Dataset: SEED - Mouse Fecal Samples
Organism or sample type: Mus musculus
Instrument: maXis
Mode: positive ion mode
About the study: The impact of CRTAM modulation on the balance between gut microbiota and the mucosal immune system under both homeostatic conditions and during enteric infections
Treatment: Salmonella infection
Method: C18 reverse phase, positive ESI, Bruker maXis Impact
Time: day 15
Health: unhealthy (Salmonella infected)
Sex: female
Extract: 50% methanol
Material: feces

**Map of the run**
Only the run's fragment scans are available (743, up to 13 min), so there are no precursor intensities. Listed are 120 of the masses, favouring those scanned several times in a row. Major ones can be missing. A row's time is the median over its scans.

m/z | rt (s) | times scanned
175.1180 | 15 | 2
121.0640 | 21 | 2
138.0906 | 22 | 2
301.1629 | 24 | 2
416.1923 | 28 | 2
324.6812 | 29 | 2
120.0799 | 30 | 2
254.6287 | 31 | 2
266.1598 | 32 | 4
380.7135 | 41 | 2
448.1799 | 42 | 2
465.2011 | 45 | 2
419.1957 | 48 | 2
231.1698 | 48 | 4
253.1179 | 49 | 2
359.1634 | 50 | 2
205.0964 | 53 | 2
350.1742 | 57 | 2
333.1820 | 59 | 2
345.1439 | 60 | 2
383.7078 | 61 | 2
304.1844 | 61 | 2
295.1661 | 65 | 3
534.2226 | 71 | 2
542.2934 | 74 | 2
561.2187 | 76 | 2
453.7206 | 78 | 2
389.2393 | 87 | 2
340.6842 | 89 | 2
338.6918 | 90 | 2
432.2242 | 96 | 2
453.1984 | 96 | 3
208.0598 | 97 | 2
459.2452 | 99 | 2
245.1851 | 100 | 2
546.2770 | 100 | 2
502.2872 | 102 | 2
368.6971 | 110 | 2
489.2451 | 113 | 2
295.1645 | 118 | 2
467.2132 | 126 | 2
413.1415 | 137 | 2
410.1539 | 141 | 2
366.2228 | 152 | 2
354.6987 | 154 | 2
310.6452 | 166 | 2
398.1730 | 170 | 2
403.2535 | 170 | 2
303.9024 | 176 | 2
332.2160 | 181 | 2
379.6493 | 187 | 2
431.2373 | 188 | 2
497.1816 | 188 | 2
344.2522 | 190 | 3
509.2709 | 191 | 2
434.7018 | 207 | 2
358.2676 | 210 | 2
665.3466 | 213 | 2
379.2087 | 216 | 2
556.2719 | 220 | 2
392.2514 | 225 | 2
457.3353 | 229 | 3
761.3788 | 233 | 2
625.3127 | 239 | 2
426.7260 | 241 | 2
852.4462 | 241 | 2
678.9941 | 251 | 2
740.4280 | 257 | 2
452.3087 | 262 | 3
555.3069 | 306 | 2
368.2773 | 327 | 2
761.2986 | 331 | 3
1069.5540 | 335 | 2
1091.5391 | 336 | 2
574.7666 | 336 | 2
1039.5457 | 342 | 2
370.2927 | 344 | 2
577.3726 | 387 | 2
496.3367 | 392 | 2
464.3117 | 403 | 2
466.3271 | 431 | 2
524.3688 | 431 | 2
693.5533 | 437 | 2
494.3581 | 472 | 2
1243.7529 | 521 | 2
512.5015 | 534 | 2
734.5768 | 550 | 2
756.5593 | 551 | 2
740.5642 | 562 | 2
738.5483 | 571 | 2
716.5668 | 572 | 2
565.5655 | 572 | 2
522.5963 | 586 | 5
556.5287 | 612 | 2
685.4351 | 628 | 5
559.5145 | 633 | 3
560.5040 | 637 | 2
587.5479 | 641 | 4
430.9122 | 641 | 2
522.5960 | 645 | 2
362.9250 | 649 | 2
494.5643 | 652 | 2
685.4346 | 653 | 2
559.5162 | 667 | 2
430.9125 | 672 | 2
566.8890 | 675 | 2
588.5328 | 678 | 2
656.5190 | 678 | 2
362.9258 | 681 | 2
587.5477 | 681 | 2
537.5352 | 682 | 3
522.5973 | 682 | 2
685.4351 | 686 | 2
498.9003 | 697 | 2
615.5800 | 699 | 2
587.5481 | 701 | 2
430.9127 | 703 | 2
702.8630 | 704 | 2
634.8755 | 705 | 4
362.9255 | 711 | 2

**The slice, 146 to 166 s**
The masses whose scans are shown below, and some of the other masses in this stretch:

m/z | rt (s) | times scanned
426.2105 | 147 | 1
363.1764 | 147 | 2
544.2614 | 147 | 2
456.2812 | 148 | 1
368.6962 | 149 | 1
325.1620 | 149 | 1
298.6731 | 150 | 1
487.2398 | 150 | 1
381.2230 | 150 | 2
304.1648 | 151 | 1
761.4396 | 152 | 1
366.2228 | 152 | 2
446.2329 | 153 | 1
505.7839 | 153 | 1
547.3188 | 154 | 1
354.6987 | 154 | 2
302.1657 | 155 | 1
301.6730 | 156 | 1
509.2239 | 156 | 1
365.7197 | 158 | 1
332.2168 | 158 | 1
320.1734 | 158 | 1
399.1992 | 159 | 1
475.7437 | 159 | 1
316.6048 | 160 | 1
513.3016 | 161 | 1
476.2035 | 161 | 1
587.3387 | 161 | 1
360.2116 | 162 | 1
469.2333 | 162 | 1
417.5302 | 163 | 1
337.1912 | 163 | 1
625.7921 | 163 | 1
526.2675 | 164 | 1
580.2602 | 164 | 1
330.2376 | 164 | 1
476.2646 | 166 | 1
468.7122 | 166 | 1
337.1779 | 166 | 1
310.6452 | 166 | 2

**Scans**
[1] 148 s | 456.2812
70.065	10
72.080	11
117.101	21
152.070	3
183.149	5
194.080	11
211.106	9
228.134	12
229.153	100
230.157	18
Composition C21H38N5O6+; not identified further.
Assigned peaks: 70.065 = C4H8N+ | 72.080 = C4H10N+ | 117.101 = C5H13N2O+ | 183.149 = C10H19N2O+ | 194.080 = C10H12NO3+ | 211.106 = C10H15N2O3+ | 229.153 = C11H21N2O3+

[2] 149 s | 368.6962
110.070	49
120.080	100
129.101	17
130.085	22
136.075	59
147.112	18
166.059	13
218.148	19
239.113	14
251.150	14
By mass alone: 136.075 C8H10NO+. Often a marker: 136.075 (tyrosine immonium); isomers are possible. Formula: undetermined. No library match.

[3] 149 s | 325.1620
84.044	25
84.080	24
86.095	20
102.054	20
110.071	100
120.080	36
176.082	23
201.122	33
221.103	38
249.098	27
By mass alone: 102.054 C4H8NO2+, 86.095 C5H12N+, 84.080 C5H10N+, 84.044 C4H6NO+. Often a marker: 86.095 (leucine or isoleucine immonium), 84.080 (lysine or pipecolate immonium), 84.044 (glutamate or glutamine fragment); isomers are possible. Formula: undetermined. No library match.

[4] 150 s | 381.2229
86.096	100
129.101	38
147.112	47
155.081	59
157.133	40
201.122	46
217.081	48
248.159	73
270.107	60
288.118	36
By mass alone: 86.096 C5H12N+. Often a marker: 86.096 (leucine or isoleucine immonium); isomers are possible. Formula: undetermined. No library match.

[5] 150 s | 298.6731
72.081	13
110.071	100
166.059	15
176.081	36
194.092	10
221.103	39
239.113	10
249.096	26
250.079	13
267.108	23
By mass alone: 72.081 C4H10N+. Formula: undetermined. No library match.

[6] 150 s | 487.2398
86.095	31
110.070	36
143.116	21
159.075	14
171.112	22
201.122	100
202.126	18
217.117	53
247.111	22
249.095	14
By mass alone: 159.075 C6H11N2O3+, 86.095 C5H12N+. Often a marker: 86.095 (leucine or isoleucine immonium); isomers are possible. Formula: undetermined. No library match.

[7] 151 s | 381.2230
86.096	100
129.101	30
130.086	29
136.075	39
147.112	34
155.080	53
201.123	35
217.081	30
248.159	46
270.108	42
By mass alone: 86.096 C5H12N+. Often a marker: 86.096 (leucine or isoleucine immonium); isomers are possible. Formula: undetermined. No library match.

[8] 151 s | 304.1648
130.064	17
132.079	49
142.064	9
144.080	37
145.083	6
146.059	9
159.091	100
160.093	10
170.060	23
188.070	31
Likely tryptophylvaline, CC(C)C(NC(=O)C(N)Cc1c[nH]c2ccccc12)C(=O)O or a close isomer (C16H21N3O3, [M+H]+). Class: Carboxylic acids and derivatives.
Assigned peaks: 130.064 = C9H8N+ | 132.079 = C9H10N+ | 142.064 = C10H8N+ | 144.080 = C10H10N+ | 146.059 = C9H8NO+ | 159.091 = C10H11N2+ | 170.060 = C11H8NO+ | 188.070 = C11H10NO2+

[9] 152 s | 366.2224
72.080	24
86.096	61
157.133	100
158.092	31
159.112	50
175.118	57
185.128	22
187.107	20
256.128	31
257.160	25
By mass alone: 86.096 C5H12N+, 72.080 C4H10N+. Often a marker: 86.096 (leucine or isoleucine immonium); isomers are possible. Formula: undetermined. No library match.

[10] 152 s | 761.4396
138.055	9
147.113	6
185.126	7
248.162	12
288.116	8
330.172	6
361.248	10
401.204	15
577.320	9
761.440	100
By mass alone: 138.055 C7H8NO2+. Formula: undetermined. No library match.

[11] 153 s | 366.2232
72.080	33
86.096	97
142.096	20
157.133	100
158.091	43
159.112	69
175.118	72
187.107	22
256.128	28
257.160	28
By mass alone: 86.096 C5H12N+, 72.080 C4H10N+. Often a marker: 86.096 (leucine or isoleucine immonium); isomers are possible. Formula: undetermined. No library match.

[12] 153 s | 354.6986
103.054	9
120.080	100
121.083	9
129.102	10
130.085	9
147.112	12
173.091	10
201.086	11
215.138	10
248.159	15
By mass alone: 103.054 C8H7+. Formula: undetermined. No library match.

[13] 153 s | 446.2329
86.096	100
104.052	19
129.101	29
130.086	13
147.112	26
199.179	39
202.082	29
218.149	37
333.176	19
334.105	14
By mass alone: 86.096 C5H12N+. Formula: undetermined. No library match.

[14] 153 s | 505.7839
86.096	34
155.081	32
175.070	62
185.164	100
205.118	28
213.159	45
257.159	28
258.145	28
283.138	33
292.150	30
By mass alone: 86.096 C5H12N+. Often a marker: 86.096 (leucine or isoleucine immonium); isomers are possible. Formula: undetermined. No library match.

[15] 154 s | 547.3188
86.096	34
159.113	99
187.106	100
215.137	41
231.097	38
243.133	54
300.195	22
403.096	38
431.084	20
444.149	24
By mass alone: 86.096 C5H12N+. Often a marker: 86.096 (leucine or isoleucine immonium); isomers are possible. Formula: undetermined. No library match.

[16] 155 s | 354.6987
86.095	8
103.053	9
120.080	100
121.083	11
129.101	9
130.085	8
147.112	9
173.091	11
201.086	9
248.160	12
By mass alone: 103.053 C8H7+, 86.095 C5H12N+. Formula: undetermined. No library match.

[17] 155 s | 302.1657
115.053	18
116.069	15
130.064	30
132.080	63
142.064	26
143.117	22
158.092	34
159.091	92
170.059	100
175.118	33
By mass alone: 142.064 C10H8N+, 132.080 C9H10N+, 130.064 C9H8N+, 116.069 C5H10NO2+, 115.053 C9H7+. Often a marker: 130.064 (indole methylene); isomers are possible. Formula: undetermined. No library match.

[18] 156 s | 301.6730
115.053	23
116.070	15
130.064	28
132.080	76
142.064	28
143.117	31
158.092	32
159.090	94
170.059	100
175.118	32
Formula: undetermined. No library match.

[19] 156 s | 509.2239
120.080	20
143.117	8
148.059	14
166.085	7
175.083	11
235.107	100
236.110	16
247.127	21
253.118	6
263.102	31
Composition C23H33N4O9+; not identified further. Class: Polypeptides.
Assigned peaks: 143.117 = C7H15N2O+ | 148.059 = C5H10NO4+ | 166.085 = C9H12NO2+ | 235.107 = C12H15N2O3+ | 247.127 = C10H19N2O5+ | 253.118 = C12H17N2O4+ | 263.102 = C13H15N2O4+

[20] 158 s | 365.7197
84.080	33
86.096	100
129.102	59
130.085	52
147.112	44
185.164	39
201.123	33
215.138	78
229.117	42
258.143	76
By mass alone: 86.096 C5H12N+, 84.080 C5H10N+. Often a marker: 86.096 (leucine or isoleucine immonium), 84.080 (lysine or pipecolate immonium); isomers are possible. Formula: undetermined. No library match.

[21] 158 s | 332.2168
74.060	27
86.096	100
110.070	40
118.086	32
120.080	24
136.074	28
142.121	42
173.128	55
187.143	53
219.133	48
Ion C15H30N3O5+, likely [M+H]+ of C15H29N3O5; structure open. A better scan would help confirm this.
Assigned peaks: 74.060 = C3H8NO+ | 86.096 = C5H12N+ | 110.070 = C5H8N3+ | 118.086 = C5H12NO2+ | 136.074 = C8H10NO+ | 142.121 = C8H16NO+ | 173.128 = C8H17N2O2+ | 187.143 = C9H19N2O2+ | 219.133 = C9H19N2O4+
Ranked candidates for C15H29N3O5 [M+H]+: 7% Leu-Thr-Val, CC(C)CC(N)C(=O)NC(C(=O)NC(C(=O)O)C(C)C)C(C)O | 4% Ile-Thr-Val, CCC(C)C(N)C(=O)NC(C(=O)NC(C(=O)O)C(C)C)C(C)O | 89% other

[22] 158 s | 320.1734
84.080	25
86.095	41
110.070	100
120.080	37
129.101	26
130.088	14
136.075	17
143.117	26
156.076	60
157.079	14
By mass alone: 86.095 C5H12N+, 84.080 C5H10N+. Often a marker: 86.095 (leucine or isoleucine immonium), 84.080 (lysine or pipecolate immonium); isomers are possible. Formula: undetermined. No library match.

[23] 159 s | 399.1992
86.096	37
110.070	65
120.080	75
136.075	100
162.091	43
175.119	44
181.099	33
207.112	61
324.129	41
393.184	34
By mass alone: 86.096 C5H12N+. Often a marker: 86.096 (leucine or isoleucine immonium); isomers are possible. Formula: undetermined. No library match.

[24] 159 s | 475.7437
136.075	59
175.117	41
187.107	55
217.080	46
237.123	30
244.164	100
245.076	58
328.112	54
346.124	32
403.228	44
Formula: undetermined. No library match.

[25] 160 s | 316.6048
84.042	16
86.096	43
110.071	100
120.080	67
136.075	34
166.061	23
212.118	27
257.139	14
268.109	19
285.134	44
By mass alone: 86.096 C5H12N+. Often a marker: 86.096 (leucine or isoleucine immonium); isomers are possible. Formula: undetermined. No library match.

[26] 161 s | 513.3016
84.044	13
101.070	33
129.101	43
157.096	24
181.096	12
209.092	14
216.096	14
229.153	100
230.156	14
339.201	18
By mass alone: 101.070 C4H9N2O+, 84.044 C4H6NO+. Ranked ion formulas (unconfirmed): C23H41N6O7+ 0.08. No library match.

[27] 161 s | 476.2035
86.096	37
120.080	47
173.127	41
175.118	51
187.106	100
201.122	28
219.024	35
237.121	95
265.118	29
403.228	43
By mass alone: 86.096 C5H12N+. Often a marker: 86.096 (leucine or isoleucine immonium); isomers are possible. Formula: undetermined. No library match.

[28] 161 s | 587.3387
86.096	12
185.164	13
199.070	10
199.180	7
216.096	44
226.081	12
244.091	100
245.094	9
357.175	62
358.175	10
Ion C26H47N6O9+, likely [M+H]+ of C26H46N6O9; structure open.
Assigned peaks: 86.096 = C5H12N+ | 185.164 = C10H21N2O+ | 199.070 = C8H11N2O4+ | 199.180 = C11H23N2O+ | 216.096 = C8H14N3O4+ | 226.081 = C9H12N3O4+ | 244.091 = C9H14N3O5+ | 357.175 = C15H25N4O6+

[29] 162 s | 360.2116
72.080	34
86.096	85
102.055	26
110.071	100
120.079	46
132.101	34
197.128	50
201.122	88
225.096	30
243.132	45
Best ion formula, uncertain: C16H30N3O6+.
Assigned peaks: 72.080 = C4H10N+ | 86.096 = C5H12N+ | 102.055 = C4H8NO2+ | 110.071 = C5H8N3+ | 132.101 = C6H14NO2+ | 197.128 = C10H17N2O2+ | 201.122 = C9H17N2O3+ | 225.096 = C11H15NO4+• | 243.132 = C11H19N2O4+
Ranked candidates for C16H29N3O6 [M+H]+: 8% Glu-Val-Leu, CC(C)CC(NC(=O)C(NC(=O)C(N)CCC(=O)O)C(C)C)C(=O)O | 7% Glu-Ile-Val, CCC(C)C(NC(=O)C(N)CCC(=O)O)C(=O)NC(C(=O)O)C(C)C | 6% Val-Glu-Leu, CC(C)CC(NC(=O)C(CCC(=O)O)NC(=O)C(N)C(C)C)C(=O)O | 5% Ile-Glu-Val, CCC(C)C(N)C(=O)NC(CCC(=O)O)C(=O)NC(C(=O)O)C(C)C | 74% other

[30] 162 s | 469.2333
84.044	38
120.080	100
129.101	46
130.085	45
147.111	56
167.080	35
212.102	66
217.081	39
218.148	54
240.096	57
By mass alone: 147.111 C6H15N2O2+, 84.044 C4H6NO+. Often a marker: 84.044 (glutamate or glutamine fragment); isomers are possible. Formula: undetermined. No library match.

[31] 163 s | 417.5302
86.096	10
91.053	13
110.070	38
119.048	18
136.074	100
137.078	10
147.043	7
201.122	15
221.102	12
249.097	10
By mass alone: 91.053 C7H7+, 86.096 C5H12N+. Formula: undetermined. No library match.

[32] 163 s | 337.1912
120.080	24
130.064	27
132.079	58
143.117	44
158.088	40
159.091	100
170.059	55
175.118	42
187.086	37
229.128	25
By mass alone: 132.079 C9H10N+, 130.064 C9H8N+. Often a marker: 130.064 (indole methylene); isomers are possible. Formula: undetermined. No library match.

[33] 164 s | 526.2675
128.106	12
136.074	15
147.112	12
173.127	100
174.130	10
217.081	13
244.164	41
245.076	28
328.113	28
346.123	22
Formula: undetermined. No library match.

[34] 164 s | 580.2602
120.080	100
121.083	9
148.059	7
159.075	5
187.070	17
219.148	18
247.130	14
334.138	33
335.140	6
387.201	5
Ion C26H38N5O10+, likely [M+H]+ of C26H37N5O10; structure open. Class: Polypeptides.
Assigned peaks: 148.059 = C5H10NO4+ | 159.075 = C6H11N2O3+ | 187.070 = C7H11N2O4+ | 219.148 = C13H19N2O+ | 334.138 = C16H20N3O5+
Ranked candidates for C26H37N5O10 [M+H]+: 16% CC(N)C(=O)NC(CC(=O)O)C(=O)NC(Cc1ccccc1)C(=O)NC(C(=O)NC(CCC(=O)O)C(=O)O)C(C)C (in silico) | 84% other

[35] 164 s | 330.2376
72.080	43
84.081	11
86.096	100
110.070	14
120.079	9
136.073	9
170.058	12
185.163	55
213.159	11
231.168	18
Ion C16H32N3O4+, likely [M+H]+ of C16H31N3O4; structure open.
Assigned peaks: 72.080 = C4H10N+ | 84.081 = C5H10N+ | 86.096 = C5H12N+ | 110.070 = C5H8N3+ | 170.058 = C11H8NO+ | 185.163 = C10H21N2O+ | 213.159 = C11H21N2O2+ | 231.168 = C11H23N2O3+
Ranked candidates for C16H31N3O4 [M+H]+: 11% Leu-Val-Val, CC(C)CC(N)C(=O)NC(C(=O)NC(C(=O)O)C(C)C)C(C)C | 5% Ile-Val-Val, CCC(C)C(N)C(=O)NC(C(=O)NC(C(=O)O)C(C)C)C(C)C | 5% Val-Ile-Val, CCC(C)C(NC(=O)C(N)C(C)C)C(=O)NC(C(=O)O)C(C)C | 3% Val-Leu-Val, CC(C)CC(NC(=O)C(N)C(C)C)C(=O)NC(C(=O)O)C(C)C | 76% other

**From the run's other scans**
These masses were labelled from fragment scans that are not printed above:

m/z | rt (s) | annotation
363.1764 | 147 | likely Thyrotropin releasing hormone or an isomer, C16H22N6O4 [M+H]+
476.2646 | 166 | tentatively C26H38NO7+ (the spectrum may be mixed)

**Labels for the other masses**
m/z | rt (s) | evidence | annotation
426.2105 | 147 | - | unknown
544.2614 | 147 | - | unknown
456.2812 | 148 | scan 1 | C21H38N5O6+
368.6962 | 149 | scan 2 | unknown
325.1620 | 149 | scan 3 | unknown
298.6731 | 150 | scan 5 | unknown
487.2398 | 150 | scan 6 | unknown
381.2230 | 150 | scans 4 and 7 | unknown
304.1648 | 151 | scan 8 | likely tryptophylvaline or an isomer, C16H21N3O3 [M+H]+
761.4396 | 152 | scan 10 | unknown
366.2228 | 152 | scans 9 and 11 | unknown
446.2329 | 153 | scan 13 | unknown
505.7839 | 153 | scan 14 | unknown
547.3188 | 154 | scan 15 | unknown
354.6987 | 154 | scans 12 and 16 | unknown
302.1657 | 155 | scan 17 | unknown
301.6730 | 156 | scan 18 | unknown
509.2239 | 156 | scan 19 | C23H33N4O9+
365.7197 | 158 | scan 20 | unknown
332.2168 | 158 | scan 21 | probably C15H29N3O5 [M+H]+
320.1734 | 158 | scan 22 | unknown
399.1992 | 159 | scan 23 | unknown
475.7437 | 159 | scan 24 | unknown
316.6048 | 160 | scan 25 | unknown
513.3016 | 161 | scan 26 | unknown
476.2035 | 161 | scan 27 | unknown
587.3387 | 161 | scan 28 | probably C26H46N6O9 [M+H]+
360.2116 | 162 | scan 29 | tentatively C16H30N3O6+
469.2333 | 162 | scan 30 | unknown
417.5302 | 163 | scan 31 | unknown
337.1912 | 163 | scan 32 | unknown
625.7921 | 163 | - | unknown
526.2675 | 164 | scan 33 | unknown
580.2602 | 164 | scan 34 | probably C26H37N5O10 [M+H]+
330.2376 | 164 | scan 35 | probably C16H31N3O4 [M+H]+
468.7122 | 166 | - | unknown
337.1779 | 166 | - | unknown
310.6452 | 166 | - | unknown